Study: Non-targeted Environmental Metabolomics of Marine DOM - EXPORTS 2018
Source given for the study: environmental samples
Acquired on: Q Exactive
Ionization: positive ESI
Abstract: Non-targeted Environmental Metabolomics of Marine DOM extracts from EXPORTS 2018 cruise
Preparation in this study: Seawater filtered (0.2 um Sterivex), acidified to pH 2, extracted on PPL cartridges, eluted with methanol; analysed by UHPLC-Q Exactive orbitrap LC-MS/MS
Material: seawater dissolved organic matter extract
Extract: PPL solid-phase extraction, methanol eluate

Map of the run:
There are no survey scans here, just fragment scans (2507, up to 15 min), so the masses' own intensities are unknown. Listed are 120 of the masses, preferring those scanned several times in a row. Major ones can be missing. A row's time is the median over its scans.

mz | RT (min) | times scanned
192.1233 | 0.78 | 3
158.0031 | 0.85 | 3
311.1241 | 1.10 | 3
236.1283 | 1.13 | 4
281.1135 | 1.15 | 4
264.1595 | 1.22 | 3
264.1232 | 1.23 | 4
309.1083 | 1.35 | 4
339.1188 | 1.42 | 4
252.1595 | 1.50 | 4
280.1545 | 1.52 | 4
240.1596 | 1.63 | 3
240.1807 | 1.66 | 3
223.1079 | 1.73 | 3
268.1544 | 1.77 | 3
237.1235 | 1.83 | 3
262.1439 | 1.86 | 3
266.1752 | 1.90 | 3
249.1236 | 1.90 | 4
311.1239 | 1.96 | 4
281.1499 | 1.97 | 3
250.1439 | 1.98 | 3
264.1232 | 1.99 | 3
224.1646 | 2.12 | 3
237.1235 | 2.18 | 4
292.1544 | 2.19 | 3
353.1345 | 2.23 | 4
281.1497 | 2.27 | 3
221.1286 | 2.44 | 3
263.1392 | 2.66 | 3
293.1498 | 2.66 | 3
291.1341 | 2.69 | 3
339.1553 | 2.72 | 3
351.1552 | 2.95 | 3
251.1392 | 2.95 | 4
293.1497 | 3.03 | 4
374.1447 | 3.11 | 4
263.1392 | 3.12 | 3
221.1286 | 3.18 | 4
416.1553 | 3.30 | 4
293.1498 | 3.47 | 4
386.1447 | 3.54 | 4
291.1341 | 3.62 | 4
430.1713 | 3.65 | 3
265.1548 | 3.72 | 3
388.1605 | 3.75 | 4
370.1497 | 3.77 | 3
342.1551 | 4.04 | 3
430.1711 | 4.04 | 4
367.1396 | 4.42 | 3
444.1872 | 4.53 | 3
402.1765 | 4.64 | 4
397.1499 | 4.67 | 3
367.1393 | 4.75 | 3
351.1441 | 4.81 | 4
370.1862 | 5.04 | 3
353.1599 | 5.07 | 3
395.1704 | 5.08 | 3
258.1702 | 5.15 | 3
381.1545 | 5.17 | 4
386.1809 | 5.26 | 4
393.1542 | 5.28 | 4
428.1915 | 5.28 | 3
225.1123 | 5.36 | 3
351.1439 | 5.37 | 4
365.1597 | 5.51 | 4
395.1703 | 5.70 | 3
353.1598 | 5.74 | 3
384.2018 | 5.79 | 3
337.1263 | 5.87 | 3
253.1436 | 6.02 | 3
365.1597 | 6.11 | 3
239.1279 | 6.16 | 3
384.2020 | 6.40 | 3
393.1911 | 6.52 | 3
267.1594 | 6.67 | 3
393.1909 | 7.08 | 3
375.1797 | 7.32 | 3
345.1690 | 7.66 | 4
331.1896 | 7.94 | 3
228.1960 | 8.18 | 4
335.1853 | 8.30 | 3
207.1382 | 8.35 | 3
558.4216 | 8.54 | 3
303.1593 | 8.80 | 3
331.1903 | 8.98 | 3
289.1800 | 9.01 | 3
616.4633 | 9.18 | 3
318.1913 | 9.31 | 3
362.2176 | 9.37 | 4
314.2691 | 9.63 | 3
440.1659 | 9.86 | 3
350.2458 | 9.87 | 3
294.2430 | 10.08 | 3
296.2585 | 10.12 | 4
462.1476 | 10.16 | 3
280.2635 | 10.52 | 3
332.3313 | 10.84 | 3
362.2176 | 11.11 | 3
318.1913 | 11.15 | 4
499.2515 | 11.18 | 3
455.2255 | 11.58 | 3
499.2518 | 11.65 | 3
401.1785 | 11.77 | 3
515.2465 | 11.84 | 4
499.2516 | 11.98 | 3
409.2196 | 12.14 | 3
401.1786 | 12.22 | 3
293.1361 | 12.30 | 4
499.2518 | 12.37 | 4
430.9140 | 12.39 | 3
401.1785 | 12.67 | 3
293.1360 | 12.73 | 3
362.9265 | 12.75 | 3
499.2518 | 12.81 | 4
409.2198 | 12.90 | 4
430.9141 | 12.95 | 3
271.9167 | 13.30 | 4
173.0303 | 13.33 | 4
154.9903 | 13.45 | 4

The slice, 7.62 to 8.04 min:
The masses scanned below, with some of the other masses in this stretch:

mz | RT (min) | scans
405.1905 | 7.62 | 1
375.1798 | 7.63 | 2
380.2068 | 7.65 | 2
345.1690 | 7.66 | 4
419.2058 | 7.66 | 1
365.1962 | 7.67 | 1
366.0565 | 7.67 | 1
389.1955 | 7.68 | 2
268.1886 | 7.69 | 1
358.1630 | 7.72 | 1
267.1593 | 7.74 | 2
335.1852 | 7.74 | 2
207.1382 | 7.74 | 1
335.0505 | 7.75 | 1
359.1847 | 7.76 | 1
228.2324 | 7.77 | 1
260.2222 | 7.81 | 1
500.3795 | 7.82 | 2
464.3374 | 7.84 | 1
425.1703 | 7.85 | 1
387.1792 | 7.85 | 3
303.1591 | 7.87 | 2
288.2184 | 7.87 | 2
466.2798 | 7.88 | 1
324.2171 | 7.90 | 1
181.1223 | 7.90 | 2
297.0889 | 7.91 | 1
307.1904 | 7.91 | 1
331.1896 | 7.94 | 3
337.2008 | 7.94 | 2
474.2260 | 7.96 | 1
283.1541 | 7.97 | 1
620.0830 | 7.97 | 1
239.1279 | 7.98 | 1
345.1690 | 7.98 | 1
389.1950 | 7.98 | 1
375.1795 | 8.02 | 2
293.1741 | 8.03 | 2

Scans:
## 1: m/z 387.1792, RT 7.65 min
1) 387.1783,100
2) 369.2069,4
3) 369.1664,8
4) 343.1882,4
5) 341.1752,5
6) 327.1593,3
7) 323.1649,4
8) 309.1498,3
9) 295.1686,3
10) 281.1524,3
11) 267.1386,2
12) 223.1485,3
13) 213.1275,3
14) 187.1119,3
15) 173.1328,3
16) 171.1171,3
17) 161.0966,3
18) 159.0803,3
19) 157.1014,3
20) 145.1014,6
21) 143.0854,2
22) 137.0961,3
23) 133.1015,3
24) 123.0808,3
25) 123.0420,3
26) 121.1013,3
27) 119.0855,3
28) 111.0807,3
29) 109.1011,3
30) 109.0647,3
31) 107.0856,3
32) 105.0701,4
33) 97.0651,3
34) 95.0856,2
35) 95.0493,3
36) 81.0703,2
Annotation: Best ion formula, uncertain: C20H28NaO6+. This scan alone may not settle the call. Estimated probability 0.80.
Annotated peaks:
81.0703: C6H9+
95.0493: C6H7O+
95.0856: C7H11+
97.0651: C6H9O+
105.0701: C8H9+
107.0856: C8H11+
109.0647: C7H9O+
109.1011: C8H13+
111.0807: C7H11O+
119.0855: C9H11+
121.1013: C9H13+
123.0420: C5H8NaO2+
133.1015: C10H13+
137.0961: C9H13O+
143.0854: C11H11+
145.1014: C11H13+
157.1014: C12H13+
159.0803: C11H11O+
161.0966: C11H13O+
171.1171: C13H15+
173.1328: C13H17+
187.1119: C13H15O+
213.1275: C15H17O+ loss of C5H11NaO5
223.1485: C17H19+
267.1386: C18H19O2+
281.1524: C17H22NaO2+ loss of C3H6O4
295.1686: C20H23O2+
309.1498: C20H21O3+
327.1593: C20H23O4+
343.1882: C19H28NaO4+ loss of CO2
369.1664: C20H26NaO5+ loss of H2O
387.1783: C20H28NaO6+ (precursor)

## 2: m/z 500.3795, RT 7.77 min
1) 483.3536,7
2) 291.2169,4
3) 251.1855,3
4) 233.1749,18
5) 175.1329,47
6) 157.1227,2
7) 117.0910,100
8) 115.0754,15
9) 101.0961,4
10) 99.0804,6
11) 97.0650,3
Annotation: Likely PPG (8), CC(O)COC(C)COC(C)COC(C)COC(C)COC(C)COC(C)COC(C)CO (C24H50O9, [M+NH4]+). Estimated probability 0.77.
Annotated peaks:
99.0804: C6H11O+
115.0754: C6H11O2+
117.0910: C6H13O2+
175.1329: C9H19O3+
233.1749: C12H25O4+
483.3536: C24H51O9+ loss of NH3
Chance of each structure for C24H50O9 [M+NH4]+:
PPG (8), CC(O)COC(C)COC(C)COC(C)COC(C)COC(C)COC(C)COC(C)CO, p=0.77
OCCCOCCCOCCCOCCCOCCCOCCCOCCCOCCCO, p=0.05
CC(O)COC(C)COC(C)COC(C)COCC(C)OCC(C)OCC(C)OCC(C)O, p=0.04
not listed, p=0.14

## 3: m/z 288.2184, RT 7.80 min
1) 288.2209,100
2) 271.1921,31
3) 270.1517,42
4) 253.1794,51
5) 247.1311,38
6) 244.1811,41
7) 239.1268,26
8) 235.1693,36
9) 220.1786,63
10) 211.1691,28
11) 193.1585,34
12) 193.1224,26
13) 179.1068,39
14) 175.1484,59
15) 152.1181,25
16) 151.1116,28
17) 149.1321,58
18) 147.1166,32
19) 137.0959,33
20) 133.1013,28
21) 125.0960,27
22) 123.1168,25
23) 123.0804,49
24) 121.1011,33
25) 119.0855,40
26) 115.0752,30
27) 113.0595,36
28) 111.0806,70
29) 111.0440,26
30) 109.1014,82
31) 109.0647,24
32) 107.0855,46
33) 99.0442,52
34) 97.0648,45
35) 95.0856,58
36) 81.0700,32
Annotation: Losses from the precursor: NH3 to 271.1921. Low-mass fragments fit 152.1181 C8H14N3+, 125.0960 C8H13O+, 123.1168 C9H15+, 115.0752 C6H11O2+, 113.0595 C6H9O2+, 111.0806 C7H11O+, 109.1014 C8H13+, 99.0442 C5H7O2+, 97.0648 C6H9O+, 95.0856 C7H11+, 81.0700 C6H9+.

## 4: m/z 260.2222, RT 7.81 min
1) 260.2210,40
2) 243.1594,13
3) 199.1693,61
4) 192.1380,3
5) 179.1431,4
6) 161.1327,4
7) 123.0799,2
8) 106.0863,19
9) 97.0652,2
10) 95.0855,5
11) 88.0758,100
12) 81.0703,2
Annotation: C14H30NO3+; most likely C14H29NO3 as [M+H]+. No structure assigned. Estimated probability 0.95. Class: Fatty Acyls.
Annotated peaks:
88.0758: C4H10NO+ loss of C10H20O2
95.0855: C7H11+
106.0863: C4H12NO2+ loss of C10H18O
199.1693: C12H23O2+ loss of C2H7NO
260.2210: C14H30NO3+ (precursor)
Chance of each structure for C14H29NO3 [M+H]+:
N,N-bis(2-hydroxyethyl)decanamide, CCCCCCCCCC(=O)N(CCO)CCO, p=0.37
2-(2-hydroxyethylamino)ethyl decanoate, CCCCCCCCCC(=O)OCCNCCO, p=0.08
not listed, p=0.55

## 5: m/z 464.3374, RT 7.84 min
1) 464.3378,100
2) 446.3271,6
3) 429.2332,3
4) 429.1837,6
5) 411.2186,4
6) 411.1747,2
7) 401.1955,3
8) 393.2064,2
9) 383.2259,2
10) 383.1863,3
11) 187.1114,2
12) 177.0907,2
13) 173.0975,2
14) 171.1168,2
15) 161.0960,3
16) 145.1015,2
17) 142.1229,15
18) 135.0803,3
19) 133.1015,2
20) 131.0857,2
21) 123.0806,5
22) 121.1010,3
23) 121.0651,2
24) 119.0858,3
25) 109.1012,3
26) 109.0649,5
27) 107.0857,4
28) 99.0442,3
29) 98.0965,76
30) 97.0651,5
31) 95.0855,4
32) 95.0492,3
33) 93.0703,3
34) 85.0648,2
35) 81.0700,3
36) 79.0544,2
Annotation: Composition C27H46NO5+; not identified further. Estimated probability 0.99.
Annotated peaks:
81.0700: C6H9+
95.0492: C6H7O+
95.0855: C7H11+
97.0651: C6H9O+
98.0965: C6H12N+
99.0442: C5H7O2+
107.0857: C8H11+
109.0649: C7H9O+
119.0858: C9H11+
121.1010: C9H13+
142.1229: C8H16NO+
446.3271: C27H44NO4+ loss of H2O
464.3378: C27H46NO5+ (precursor)

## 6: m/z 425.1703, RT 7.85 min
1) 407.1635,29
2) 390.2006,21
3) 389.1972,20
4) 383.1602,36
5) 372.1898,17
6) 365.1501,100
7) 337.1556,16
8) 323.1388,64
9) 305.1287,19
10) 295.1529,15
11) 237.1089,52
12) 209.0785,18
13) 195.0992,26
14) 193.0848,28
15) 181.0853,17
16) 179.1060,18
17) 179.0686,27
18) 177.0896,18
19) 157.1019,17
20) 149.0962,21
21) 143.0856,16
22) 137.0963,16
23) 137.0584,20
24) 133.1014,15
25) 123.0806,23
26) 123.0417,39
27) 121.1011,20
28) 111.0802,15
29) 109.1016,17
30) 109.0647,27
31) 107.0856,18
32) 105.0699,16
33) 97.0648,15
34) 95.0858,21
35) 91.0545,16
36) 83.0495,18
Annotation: C23H25N2O6+; most likely C23H24N2O6 as [M+H]+. No structure assigned. This scan alone may not settle the call. Estimated probability 0.74.
Annotated peaks:
83.0495: C5H7O+
91.0545: C7H7+
95.0858: C7H11+
97.0648: C6H9O+
105.0699: C8H9+
107.0856: C8H11+
109.0647: C7H9O+
109.1016: C8H13+
111.0802: C7H11O+
121.1011: C9H13+
133.1014: C10H13+
137.0963: C9H13O+
143.0856: C11H11+
149.0962: C10H13O+
157.1019: C12H13+
179.1060: C11H15O2+
181.0853: C10H13O3+
237.1089: C8H17N2O6+ loss of C15H8
305.1287: C19H17N2O2+ loss of C4H8O4
323.1388: C19H19N2O3+ loss of C4H6O3
337.1556: C20H21N2O3+ loss of C3H4O3
365.1501: C21H21N2O4+ loss of C2H4O2
383.1602: C21H23N2O5+ loss of C2H2O

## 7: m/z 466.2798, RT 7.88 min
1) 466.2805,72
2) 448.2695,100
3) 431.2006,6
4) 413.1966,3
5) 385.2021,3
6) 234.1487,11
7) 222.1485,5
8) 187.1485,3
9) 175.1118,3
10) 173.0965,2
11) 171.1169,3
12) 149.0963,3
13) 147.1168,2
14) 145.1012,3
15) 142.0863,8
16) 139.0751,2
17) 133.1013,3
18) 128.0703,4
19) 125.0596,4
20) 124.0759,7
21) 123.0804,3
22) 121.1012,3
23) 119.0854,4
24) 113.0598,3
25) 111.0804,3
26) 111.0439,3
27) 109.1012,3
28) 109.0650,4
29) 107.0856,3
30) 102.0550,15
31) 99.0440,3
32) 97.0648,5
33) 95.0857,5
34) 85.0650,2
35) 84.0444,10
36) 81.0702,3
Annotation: Composition C25H40NO7+; not identified further. Estimated probability 1.00.
Annotated peaks:
84.0444: C4H6NO+
95.0857: C7H11+
97.0648: C6H9O+
102.0550: C4H8NO2+
124.0759: C7H10NO+
142.0863: C7H12NO2+
222.1485: C13H20NO2+
234.1487: C14H20NO2+
448.2695: C25H38NO6+ loss of H2O
466.2805: C25H40NO7+ (precursor)

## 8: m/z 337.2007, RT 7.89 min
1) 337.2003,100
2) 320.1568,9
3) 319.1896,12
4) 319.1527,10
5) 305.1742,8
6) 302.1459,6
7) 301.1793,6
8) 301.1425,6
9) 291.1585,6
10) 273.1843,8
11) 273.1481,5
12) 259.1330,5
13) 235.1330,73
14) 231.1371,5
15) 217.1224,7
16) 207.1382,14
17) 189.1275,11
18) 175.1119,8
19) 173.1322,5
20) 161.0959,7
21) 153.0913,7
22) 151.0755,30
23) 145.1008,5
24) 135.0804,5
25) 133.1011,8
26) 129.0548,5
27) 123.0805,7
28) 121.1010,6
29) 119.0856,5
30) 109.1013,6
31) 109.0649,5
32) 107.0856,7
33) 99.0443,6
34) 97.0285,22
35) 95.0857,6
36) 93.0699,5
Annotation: Composition C19H29O5+; not identified further. Estimated probability 1.00.
Annotated peaks:
93.0699: C7H9+
95.0857: C7H11+
97.0285: C5H5O2+
99.0443: C5H7O2+
107.0856: C8H11+
109.0649: C7H9O+
109.1013: C8H13+
119.0856: C9H11+
121.1010: C9H13+
129.0548: C6H9O3+
133.1011: C10H13+
135.0804: C9H11O+
145.1008: C11H13+ loss of C8H16O5
151.0755: C9H11O2+ loss of C10H18O3
153.0913: C9H13O2+ loss of C10H16O3
161.0959: C11H13O+ loss of C8H16O4
173.1322: C13H17+ loss of C6H12O5
175.1119: C12H15O+ loss of C7H14O4
189.1275: C13H17O+ loss of C6H12O4
207.1382: C13H19O2+ loss of C6H10O3
217.1224: C14H17O2+ loss of C5H12O3
235.1330: C14H19O3+ loss of C5H10O2
259.1330: C16H19O3+
273.1481: C17H21O3+
273.1843: C18H25O2+ loss of CH2O2 + H2O
291.1585: C17H23O4+ loss of C2H6O
301.1793: C19H25O3+ loss of 2 H2O
305.1742: C18H25O4+ loss of CH4O
319.1896: C19H27O4+ loss of H2O
337.2003: C19H29O5+ (precursor)

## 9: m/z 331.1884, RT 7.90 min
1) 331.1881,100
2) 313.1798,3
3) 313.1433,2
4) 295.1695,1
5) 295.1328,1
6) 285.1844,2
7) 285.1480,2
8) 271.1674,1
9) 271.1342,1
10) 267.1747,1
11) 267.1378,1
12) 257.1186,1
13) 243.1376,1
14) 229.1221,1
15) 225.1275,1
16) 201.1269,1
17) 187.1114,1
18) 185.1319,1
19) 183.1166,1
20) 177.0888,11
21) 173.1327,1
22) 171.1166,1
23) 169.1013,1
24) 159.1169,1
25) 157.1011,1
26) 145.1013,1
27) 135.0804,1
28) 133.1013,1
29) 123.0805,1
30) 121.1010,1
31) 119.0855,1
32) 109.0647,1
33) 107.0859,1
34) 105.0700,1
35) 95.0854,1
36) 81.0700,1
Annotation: Best ion formula, uncertain: C18H28NaO4+. This scan alone may not settle the call. Estimated probability 0.73.
Annotated peaks:
81.0700: C6H9+
95.0854: C7H11+
105.0700: C8H9+
107.0859: C8H11+
109.0647: C7H9O+
119.0855: C9H11+
121.1010: C9H13+
133.1013: C10H13+ loss of C8H15NaO4
135.0804: C9H11O+ loss of C9H17NaO3
145.1013: C11H13+ loss of C7H15NaO4
157.1011: C12H13+
159.1169: C12H15+ loss of C6H13NaO4
169.1013: C13H13+
171.1166: C13H15+
173.1327: C13H17+ loss of C5H11NaO4
177.0888: C9H14NaO2+ loss of C9H14O2
185.1319: C14H17+
187.1114: C13H15O+
201.1269: C14H17O+
225.1275: C16H17O+
229.1221: C15H17O2+
243.1376: C16H19O2+
271.1674: C16H24NaO2+ loss of C2H4O2
331.1881: C18H28NaO4+ (precursor)

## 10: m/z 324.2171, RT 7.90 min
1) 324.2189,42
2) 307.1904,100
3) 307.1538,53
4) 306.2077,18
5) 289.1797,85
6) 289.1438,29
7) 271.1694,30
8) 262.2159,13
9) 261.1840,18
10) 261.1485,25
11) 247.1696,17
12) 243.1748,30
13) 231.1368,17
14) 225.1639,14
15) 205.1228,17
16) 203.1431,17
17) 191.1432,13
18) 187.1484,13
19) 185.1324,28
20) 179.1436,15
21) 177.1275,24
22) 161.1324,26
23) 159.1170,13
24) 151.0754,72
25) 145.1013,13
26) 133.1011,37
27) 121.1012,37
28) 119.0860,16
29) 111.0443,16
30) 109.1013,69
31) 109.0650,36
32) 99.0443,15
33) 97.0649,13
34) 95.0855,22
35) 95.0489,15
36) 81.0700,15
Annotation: Composition C18H30NO4+; not identified further. Estimated probability 1.00.
Annotated peaks:
81.0700: C6H9+
95.0489: C6H7O+
95.0855: C7H11+
97.0649: C6H9O+
99.0443: C5H7O2+
109.0650: C7H9O+
109.1013: C8H13+
111.0443: C6H7O2+
119.0860: C9H11+
121.1012: C9H13+
133.1011: C10H13+ loss of C8H17NO4
145.1013: C11H13+ loss of C7H17NO4
151.0754: C9H11O2+ loss of C9H19NO2
159.1170: C12H15+ loss of C6H15NO4
161.1324: C12H17+ loss of C6H13NO4
177.1275: C12H17O+ loss of C6H13NO3
179.1436: C12H19O+ loss of C6H11NO3
187.1484: C14H19+ loss of C4H11NO4
191.1432: C13H19O+ loss of C5H11NO3
203.1431: C14H19O+ loss of C4H11NO3
205.1228: C13H17O2+ loss of C5H13NO2
225.1639: C17H21+
243.1748: C17H23O+
247.1696: C16H23O2+ loss of C2H7NO2
261.1485: C16H21O3+
262.2159: C17H28NO+ loss of CH2O3
271.1694: C18H23O2+ loss of 2 H2O + NH3
289.1797: C18H25O3+ loss of H2O + NH3
306.2077: C18H28NO3+ loss of H2O
307.1904: C18H27O4+ loss of NH3
324.2189: C18H30NO4+ (precursor)

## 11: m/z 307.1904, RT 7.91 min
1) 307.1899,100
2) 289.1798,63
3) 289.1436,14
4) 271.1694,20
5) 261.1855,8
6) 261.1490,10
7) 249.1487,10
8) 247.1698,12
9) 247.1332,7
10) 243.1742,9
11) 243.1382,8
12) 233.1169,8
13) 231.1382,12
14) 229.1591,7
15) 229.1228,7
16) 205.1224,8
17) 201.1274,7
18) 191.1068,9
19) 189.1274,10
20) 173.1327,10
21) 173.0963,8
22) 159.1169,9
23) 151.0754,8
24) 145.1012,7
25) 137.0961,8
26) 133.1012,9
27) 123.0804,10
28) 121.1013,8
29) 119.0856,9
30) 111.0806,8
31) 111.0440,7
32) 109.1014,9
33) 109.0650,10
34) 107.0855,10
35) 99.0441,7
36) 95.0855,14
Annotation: Level 3: related to the [M+H]+ ion of parthenolide, C=C1C(=O)OC2C1CCC(C)=CCCC1(C)OC21, with +C3H6O (+58.0419 Da). Likely C18H26O4, observed as [M+H]+. The scaffold is a hypothesis.
Annotated peaks:
95.0855: C7H11+
107.0855: C8H11+
109.0650: C7H9O+ loss of C11H18O3
109.1014: C8H13+ loss of C10H14O4
119.0856: C9H11+ loss of C9H16O4
121.1013: C9H13+ loss of C9H14O4
133.1012: C10H13+ loss of C8H14O4
137.0961: C9H13O+ loss of C9H14O3
145.1012: C11H13+ loss of C7H14O4
151.0754: C9H11O2+ loss of C9H16O2
159.1169: C12H15+ loss of C6H12O4
173.0963: C12H13O+ loss of C6H14O3
189.1274: C13H17O+ loss of C5H10O3
191.1068: C12H15O2+ loss of C6H12O2
201.1274: C14H17O+ loss of C4H10O3
205.1224: C13H17O2+ loss of C5H10O2
229.1228: C15H17O2+
229.1591: C16H21O+ loss of C2H6O3
231.1382: C15H19O2+ loss of C3H8O2
233.1169: C14H17O3+ loss of C4H10O
243.1742: C17H23O+ loss of CH2O2 + H2O
247.1332: C15H19O3+ loss of C3H8O
247.1698: C16H23O2+ loss of C2H4O2
249.1487: C15H21O3+ loss of C3H6O
261.1490: C16H21O3+ loss of C2H6O
261.1855: C17H25O2+ loss of CH2O2
271.1694: C18H23O2+ loss of 2 H2O
289.1798: C18H25O3+ loss of H2O
307.1899: C18H27O4+ (precursor)

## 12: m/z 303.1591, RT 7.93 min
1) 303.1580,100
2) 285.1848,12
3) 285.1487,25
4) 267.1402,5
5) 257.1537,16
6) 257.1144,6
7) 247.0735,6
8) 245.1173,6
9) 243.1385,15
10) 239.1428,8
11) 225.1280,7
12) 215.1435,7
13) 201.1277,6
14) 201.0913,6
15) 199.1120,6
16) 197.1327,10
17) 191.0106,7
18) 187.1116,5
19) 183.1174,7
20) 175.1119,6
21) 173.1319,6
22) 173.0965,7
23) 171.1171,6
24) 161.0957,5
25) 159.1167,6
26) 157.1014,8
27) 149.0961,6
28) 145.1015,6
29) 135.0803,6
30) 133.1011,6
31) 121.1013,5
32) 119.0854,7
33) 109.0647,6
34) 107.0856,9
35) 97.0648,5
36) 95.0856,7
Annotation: Composition C18H23O4+; not identified further. Estimated probability 1.00.
Annotated peaks:
95.0856: C7H11+
97.0648: C6H9O+
107.0856: C8H11+ loss of C10H12O4
109.0647: C7H9O+ loss of C11H14O3
119.0854: C9H11+ loss of C9H12O4
121.1013: C9H13+ loss of C9H10O4
133.1011: C10H13+ loss of C8H10O4
135.0803: C9H11O+ loss of C9H12O3
145.1015: C11H13+ loss of C7H10O4
149.0961: C10H13O+ loss of C8H10O3
157.1014: C12H13+ loss of C6H10O4
159.1167: C12H15+ loss of C6H8O4
161.0957: C11H13O+ loss of C7H10O3
171.1171: C13H15+ loss of C5H8O4
173.0965: C12H13O+ loss of C6H10O3
173.1319: C13H17+ loss of C5H6O4
175.1119: C12H15O+ loss of C6H8O3
183.1174: C14H15+ loss of C4H8O4
187.1116: C13H15O+ loss of C5H8O3
197.1327: C15H17+ loss of C3H6O4
199.1120: C14H15O+ loss of C4H8O3
201.0913: C13H13O2+ loss of C5H10O2
201.1277: C14H17O+ loss of C4H6O3
215.1435: C15H19O+ loss of C3H4O3
225.1280: C16H17O+ loss of C2H6O3
239.1428: C17H19O+ loss of CH2O2 + H2O
243.1385: C16H19O2+ loss of C2H4O2
245.1173: C15H17O3+ loss of C3H6O
257.1537: C17H21O2+ loss of CH2O2
285.1487: C18H21O3+ loss of H2O
303.1580: C18H23O4+ (precursor)

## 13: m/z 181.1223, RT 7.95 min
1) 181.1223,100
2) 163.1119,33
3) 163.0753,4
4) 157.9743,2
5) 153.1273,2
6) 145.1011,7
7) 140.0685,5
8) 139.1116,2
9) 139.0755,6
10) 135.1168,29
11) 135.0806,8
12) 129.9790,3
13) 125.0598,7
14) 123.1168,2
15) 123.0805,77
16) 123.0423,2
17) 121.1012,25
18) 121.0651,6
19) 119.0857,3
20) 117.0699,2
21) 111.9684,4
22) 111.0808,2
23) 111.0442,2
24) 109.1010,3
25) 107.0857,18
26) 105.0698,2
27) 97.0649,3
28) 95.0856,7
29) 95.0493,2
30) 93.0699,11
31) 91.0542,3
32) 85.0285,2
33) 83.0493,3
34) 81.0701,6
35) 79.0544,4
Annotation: Composition C11H17O2+; not identified further. Estimated probability 1.00.
Annotated peaks:
79.0544: C6H7+ loss of C5H10O2
81.0701: C6H9+ loss of C5H8O2
93.0699: C7H9+ loss of C4H8O2
95.0856: C7H11+ loss of C4H6O2
107.0857: C8H11+ loss of C3H6O2
121.0651: C8H9O+ loss of C3H8O
121.1012: C9H13+ loss of C2H4O2
125.0598: C7H9O2+ loss of C4H8
135.0806: C9H11O+ loss of C2H6O
135.1168: C10H15+ loss of CH2O2
139.0755: C8H11O2+ loss of C3H6
145.1011: C11H13+ loss of 2 H2O
163.1119: C11H15O+ loss of H2O
181.1223: C11H17O2+ (precursor)

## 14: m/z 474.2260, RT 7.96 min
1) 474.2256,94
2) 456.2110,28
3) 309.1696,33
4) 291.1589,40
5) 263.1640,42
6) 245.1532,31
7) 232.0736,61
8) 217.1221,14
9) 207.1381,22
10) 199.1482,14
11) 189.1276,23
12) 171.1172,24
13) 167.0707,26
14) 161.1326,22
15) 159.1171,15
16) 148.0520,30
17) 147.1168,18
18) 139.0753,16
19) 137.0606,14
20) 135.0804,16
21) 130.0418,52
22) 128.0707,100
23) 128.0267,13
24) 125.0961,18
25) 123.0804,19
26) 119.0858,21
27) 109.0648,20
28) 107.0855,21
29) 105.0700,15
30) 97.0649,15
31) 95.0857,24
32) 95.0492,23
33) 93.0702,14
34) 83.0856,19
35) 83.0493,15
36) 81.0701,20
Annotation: Low-mass fragments fit 171.1172 C13H15+, 167.0707 C9H11O3+, 161.1326 C12H17+, 159.1171 C12H15+, 147.1168 C11H15+, 135.0804 C9H11O+, 128.0707 C6H10NO2+, 125.0961 C8H13O+, 119.0858 C9H11+, 109.0648 C7H9O+, 107.0855 C8H11+, 105.0700 C8H9+, 97.0649 C6H9O+, 95.0857 C7H11+, 95.0492 C6H7O+, 93.0702 C7H9+, 83.0856 C6H11+, 83.0493 C5H7O+, 81.0701 C6H9+. Formula candidates: C22H37NO8P+ 0.25.

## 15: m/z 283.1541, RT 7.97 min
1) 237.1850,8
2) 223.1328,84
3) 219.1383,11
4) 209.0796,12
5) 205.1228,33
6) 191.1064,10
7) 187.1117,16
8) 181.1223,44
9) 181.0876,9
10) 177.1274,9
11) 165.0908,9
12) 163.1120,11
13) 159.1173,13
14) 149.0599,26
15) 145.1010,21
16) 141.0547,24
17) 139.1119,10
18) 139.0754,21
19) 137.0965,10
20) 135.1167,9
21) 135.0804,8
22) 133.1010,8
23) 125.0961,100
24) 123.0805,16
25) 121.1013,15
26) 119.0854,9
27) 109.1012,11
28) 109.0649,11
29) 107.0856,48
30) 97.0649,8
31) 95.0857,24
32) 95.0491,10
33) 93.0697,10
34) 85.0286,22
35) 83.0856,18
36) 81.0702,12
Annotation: Composition C15H23O5+; not identified further. Estimated probability 1.00.
Annotated peaks:
81.0702: C6H9+
83.0856: C6H11+
85.0286: C4H5O2+ loss of C11H18O3
93.0697: C7H9+ loss of C8H14O5
95.0491: C6H7O+ loss of C9H16O4
95.0857: C7H11+ loss of C8H12O5
97.0649: C6H9O+ loss of C9H14O4
107.0856: C8H11+ loss of C7H12O5
109.0649: C7H9O+ loss of C8H14O4
109.1012: C8H13+ loss of C7H10O5
119.0854: C9H11+ loss of C6H12O5
121.1013: C9H13+ loss of C6H10O5
125.0961: C8H13O+ loss of C7H10O4
133.1010: C10H13+ loss of C5H10O5
135.0804: C9H11O+ loss of C6H12O4
135.1167: C10H15+ loss of C5H8O5
137.0965: C9H13O+ loss of C6H10O4
139.0754: C8H11O2+ loss of C7H12O3
139.1119: C9H15O+ loss of C6H8O4
141.0547: C7H9O3+ loss of C8H14O2
145.1010: C11H13+ loss of C4H10O5
149.0599: C9H9O2+ loss of C6H14O3
159.1173: C12H15+ loss of C3H8O5
163.1120: C11H15O+ loss of C4H8O4
165.0908: C10H13O2+ loss of C5H10O3
177.1274: C12H17O+ loss of C3H6O4
181.1223: C11H17O2+ loss of C4H6O3
187.1117: C13H15O+
191.1064: C12H15O2+ loss of C3H8O3
205.1228: C13H17O2+ loss of C2H6O3
219.1383: C14H19O2+ loss of CH2O2 + H2O
223.1328: C13H19O3+ loss of C2H4O2

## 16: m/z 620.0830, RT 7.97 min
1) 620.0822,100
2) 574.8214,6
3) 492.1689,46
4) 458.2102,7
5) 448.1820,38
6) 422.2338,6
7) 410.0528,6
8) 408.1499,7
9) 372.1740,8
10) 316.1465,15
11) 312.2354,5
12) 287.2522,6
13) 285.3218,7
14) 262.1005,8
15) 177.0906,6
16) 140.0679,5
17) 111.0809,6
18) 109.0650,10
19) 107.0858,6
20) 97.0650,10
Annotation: Low-mass fragments fit 111.0809 C7H11O+, 109.0650 C7H9O+, 107.0858 C8H11+, 97.0650 C6H9O+.

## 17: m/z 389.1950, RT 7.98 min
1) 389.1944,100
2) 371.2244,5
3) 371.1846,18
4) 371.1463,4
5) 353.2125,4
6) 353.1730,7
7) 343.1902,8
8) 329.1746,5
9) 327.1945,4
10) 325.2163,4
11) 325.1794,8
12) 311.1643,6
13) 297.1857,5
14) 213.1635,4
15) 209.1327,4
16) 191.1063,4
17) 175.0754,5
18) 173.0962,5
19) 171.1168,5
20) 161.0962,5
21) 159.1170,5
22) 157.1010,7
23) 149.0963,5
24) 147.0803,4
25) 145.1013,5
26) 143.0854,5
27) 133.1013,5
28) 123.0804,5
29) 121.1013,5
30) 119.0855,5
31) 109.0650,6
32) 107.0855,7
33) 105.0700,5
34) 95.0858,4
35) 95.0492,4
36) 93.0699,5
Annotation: C22H29O6+; most likely C22H28O6 as [M+H]+. No structure assigned. This scan alone may not settle the call. Estimated probability 0.72.
Annotated peaks:
93.0699: C7H9+
95.0492: C6H7O+
95.0858: C7H11+
105.0700: C8H9+
107.0855: C8H11+
109.0650: C7H9O+
119.0855: C9H11+
121.1013: C9H13+
133.1013: C10H13+
143.0854: C11H11+
145.1013: C11H13+
147.0803: C10H11O+
149.0963: C10H13O+
157.1010: C12H13+
159.1170: C12H15+
161.0962: C11H13O+
171.1168: C13H15+
173.0962: C12H13O+
175.0754: C11H11O2+
191.1063: C12H15O2+ loss of C10H14O4
209.1327: C16H17+ loss of C6H12O6
213.1635: C16H21+ loss of C6H8O6
297.1857: C20H25O2+ loss of C2H4O4
311.1643: C20H23O3+ loss of C2H6O3
325.1794: C21H25O3+ loss of CH2O2 + H2O
327.1945: C21H27O3+ loss of CH2O3
329.1746: C20H25O4+ loss of C2H4O2
343.1902: C21H27O4+ loss of CH2O2
371.1846: C22H27O5+ loss of H2O
389.1944: C22H29O6+ (precursor)
Chance of each structure for C22H28O6 [M+H]+:
Quassin, COC1=CC(C)C2CC3OC(=O)CC4C(C)=C(OC)C(=O)C(C2(C)C1=O)C34C, p=0.36
COC1=CC(C)C2CC3OC(=O)C=C4C(C)C5OCOC5C(C43C)C2(C)C1=O, p=0.09
COC1=CC(C)C2CC3OC(=O)CC4C(C)=C(CO)C(=O)C(C2(C)C1=O)C34C, p=0.04
not listed, p=0.51

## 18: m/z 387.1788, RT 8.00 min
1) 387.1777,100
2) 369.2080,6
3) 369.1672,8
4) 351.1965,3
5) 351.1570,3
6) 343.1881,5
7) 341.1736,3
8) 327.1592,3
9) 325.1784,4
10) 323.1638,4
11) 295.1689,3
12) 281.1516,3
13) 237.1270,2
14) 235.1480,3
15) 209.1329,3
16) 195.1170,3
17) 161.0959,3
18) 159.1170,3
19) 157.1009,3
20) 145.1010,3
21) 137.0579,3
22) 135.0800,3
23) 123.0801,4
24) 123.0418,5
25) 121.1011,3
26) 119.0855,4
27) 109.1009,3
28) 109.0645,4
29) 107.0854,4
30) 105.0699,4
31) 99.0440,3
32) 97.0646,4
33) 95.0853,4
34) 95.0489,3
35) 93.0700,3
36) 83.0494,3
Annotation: Best ion formula, uncertain: C20H28NaO6+. Estimated probability 0.55.
Annotated peaks:
83.0494: C5H7O+
93.0700: C7H9+
95.0489: C6H7O+
95.0853: C7H11+
97.0646: C6H9O+
99.0440: C5H7O2+
105.0699: C8H9+
107.0854: C8H11+
109.0645: C7H9O+
109.1009: C8H13+
119.0855: C9H11+
121.1011: C9H13+
123.0418: C5H8NaO2+
135.0800: C9H11O+
137.0579: C6H10NaO2+
145.1010: C11H13+
157.1009: C12H13+
159.1170: C12H15+
161.0959: C11H13O+
195.1170: C15H15+
209.1329: C16H17+
235.1480: C18H19+
237.1270: C17H17O+
281.1516: C17H22NaO2+ loss of C3H6O4
295.1689: C20H23O2+
325.1784: C19H26NaO3+ loss of CH2O3
327.1592: C20H23O4+
341.1736: C19H26NaO4+ loss of CH2O2
343.1881: C19H28NaO4+ loss of CO2
369.1672: C20H26NaO5+ loss of H2O
387.1777: C20H28NaO6+ (precursor)

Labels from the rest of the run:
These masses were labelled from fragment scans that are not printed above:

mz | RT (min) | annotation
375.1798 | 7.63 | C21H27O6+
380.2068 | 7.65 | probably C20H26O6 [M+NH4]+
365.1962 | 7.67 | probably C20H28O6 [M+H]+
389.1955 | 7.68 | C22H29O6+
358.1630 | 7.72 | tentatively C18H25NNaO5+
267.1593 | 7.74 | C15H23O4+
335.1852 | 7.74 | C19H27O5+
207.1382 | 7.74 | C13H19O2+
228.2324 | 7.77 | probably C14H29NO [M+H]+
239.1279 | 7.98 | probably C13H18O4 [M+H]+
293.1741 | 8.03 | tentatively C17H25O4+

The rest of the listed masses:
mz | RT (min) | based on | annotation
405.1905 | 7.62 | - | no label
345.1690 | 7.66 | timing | probably [M+H-H2O]+ of the molecule that gives 380.2068 (C20H26O6)
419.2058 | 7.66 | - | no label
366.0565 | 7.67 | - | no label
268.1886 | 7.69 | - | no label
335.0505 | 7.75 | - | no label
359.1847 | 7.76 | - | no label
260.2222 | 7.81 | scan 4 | probably C14H29NO3 [M+H]+
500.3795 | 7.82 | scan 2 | likely PPG (8), C24H50O9 [M+NH4]+, usually a lab contaminant
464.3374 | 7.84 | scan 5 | C27H46NO5+
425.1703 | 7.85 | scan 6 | probably C23H24N2O6 [M+H]+
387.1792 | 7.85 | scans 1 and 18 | tentatively C20H28NaO6+
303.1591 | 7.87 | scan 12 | C18H23O4+
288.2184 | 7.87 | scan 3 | no label
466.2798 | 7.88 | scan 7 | C25H40NO7+
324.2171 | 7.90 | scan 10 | C18H30NO4+
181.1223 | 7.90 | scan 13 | C11H17O2+
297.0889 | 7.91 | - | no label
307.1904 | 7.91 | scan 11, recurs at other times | probably C18H26O4 [M+H]+ (perhaps background, or a peak's tail)
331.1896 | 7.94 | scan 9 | tentatively C18H28NaO4+
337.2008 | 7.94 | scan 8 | C19H29O5+
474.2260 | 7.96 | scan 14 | no label
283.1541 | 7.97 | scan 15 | C15H23O5+
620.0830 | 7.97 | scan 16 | no label
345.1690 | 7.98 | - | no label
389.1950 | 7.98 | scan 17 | probably C22H28O6 [M+H]+
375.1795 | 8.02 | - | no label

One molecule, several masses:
- At 7.65 min, 2 masses probably come from one molecule, C20H26O6: 380.2068 [M+NH4]+ and 345.1690 [M+H-H2O]+.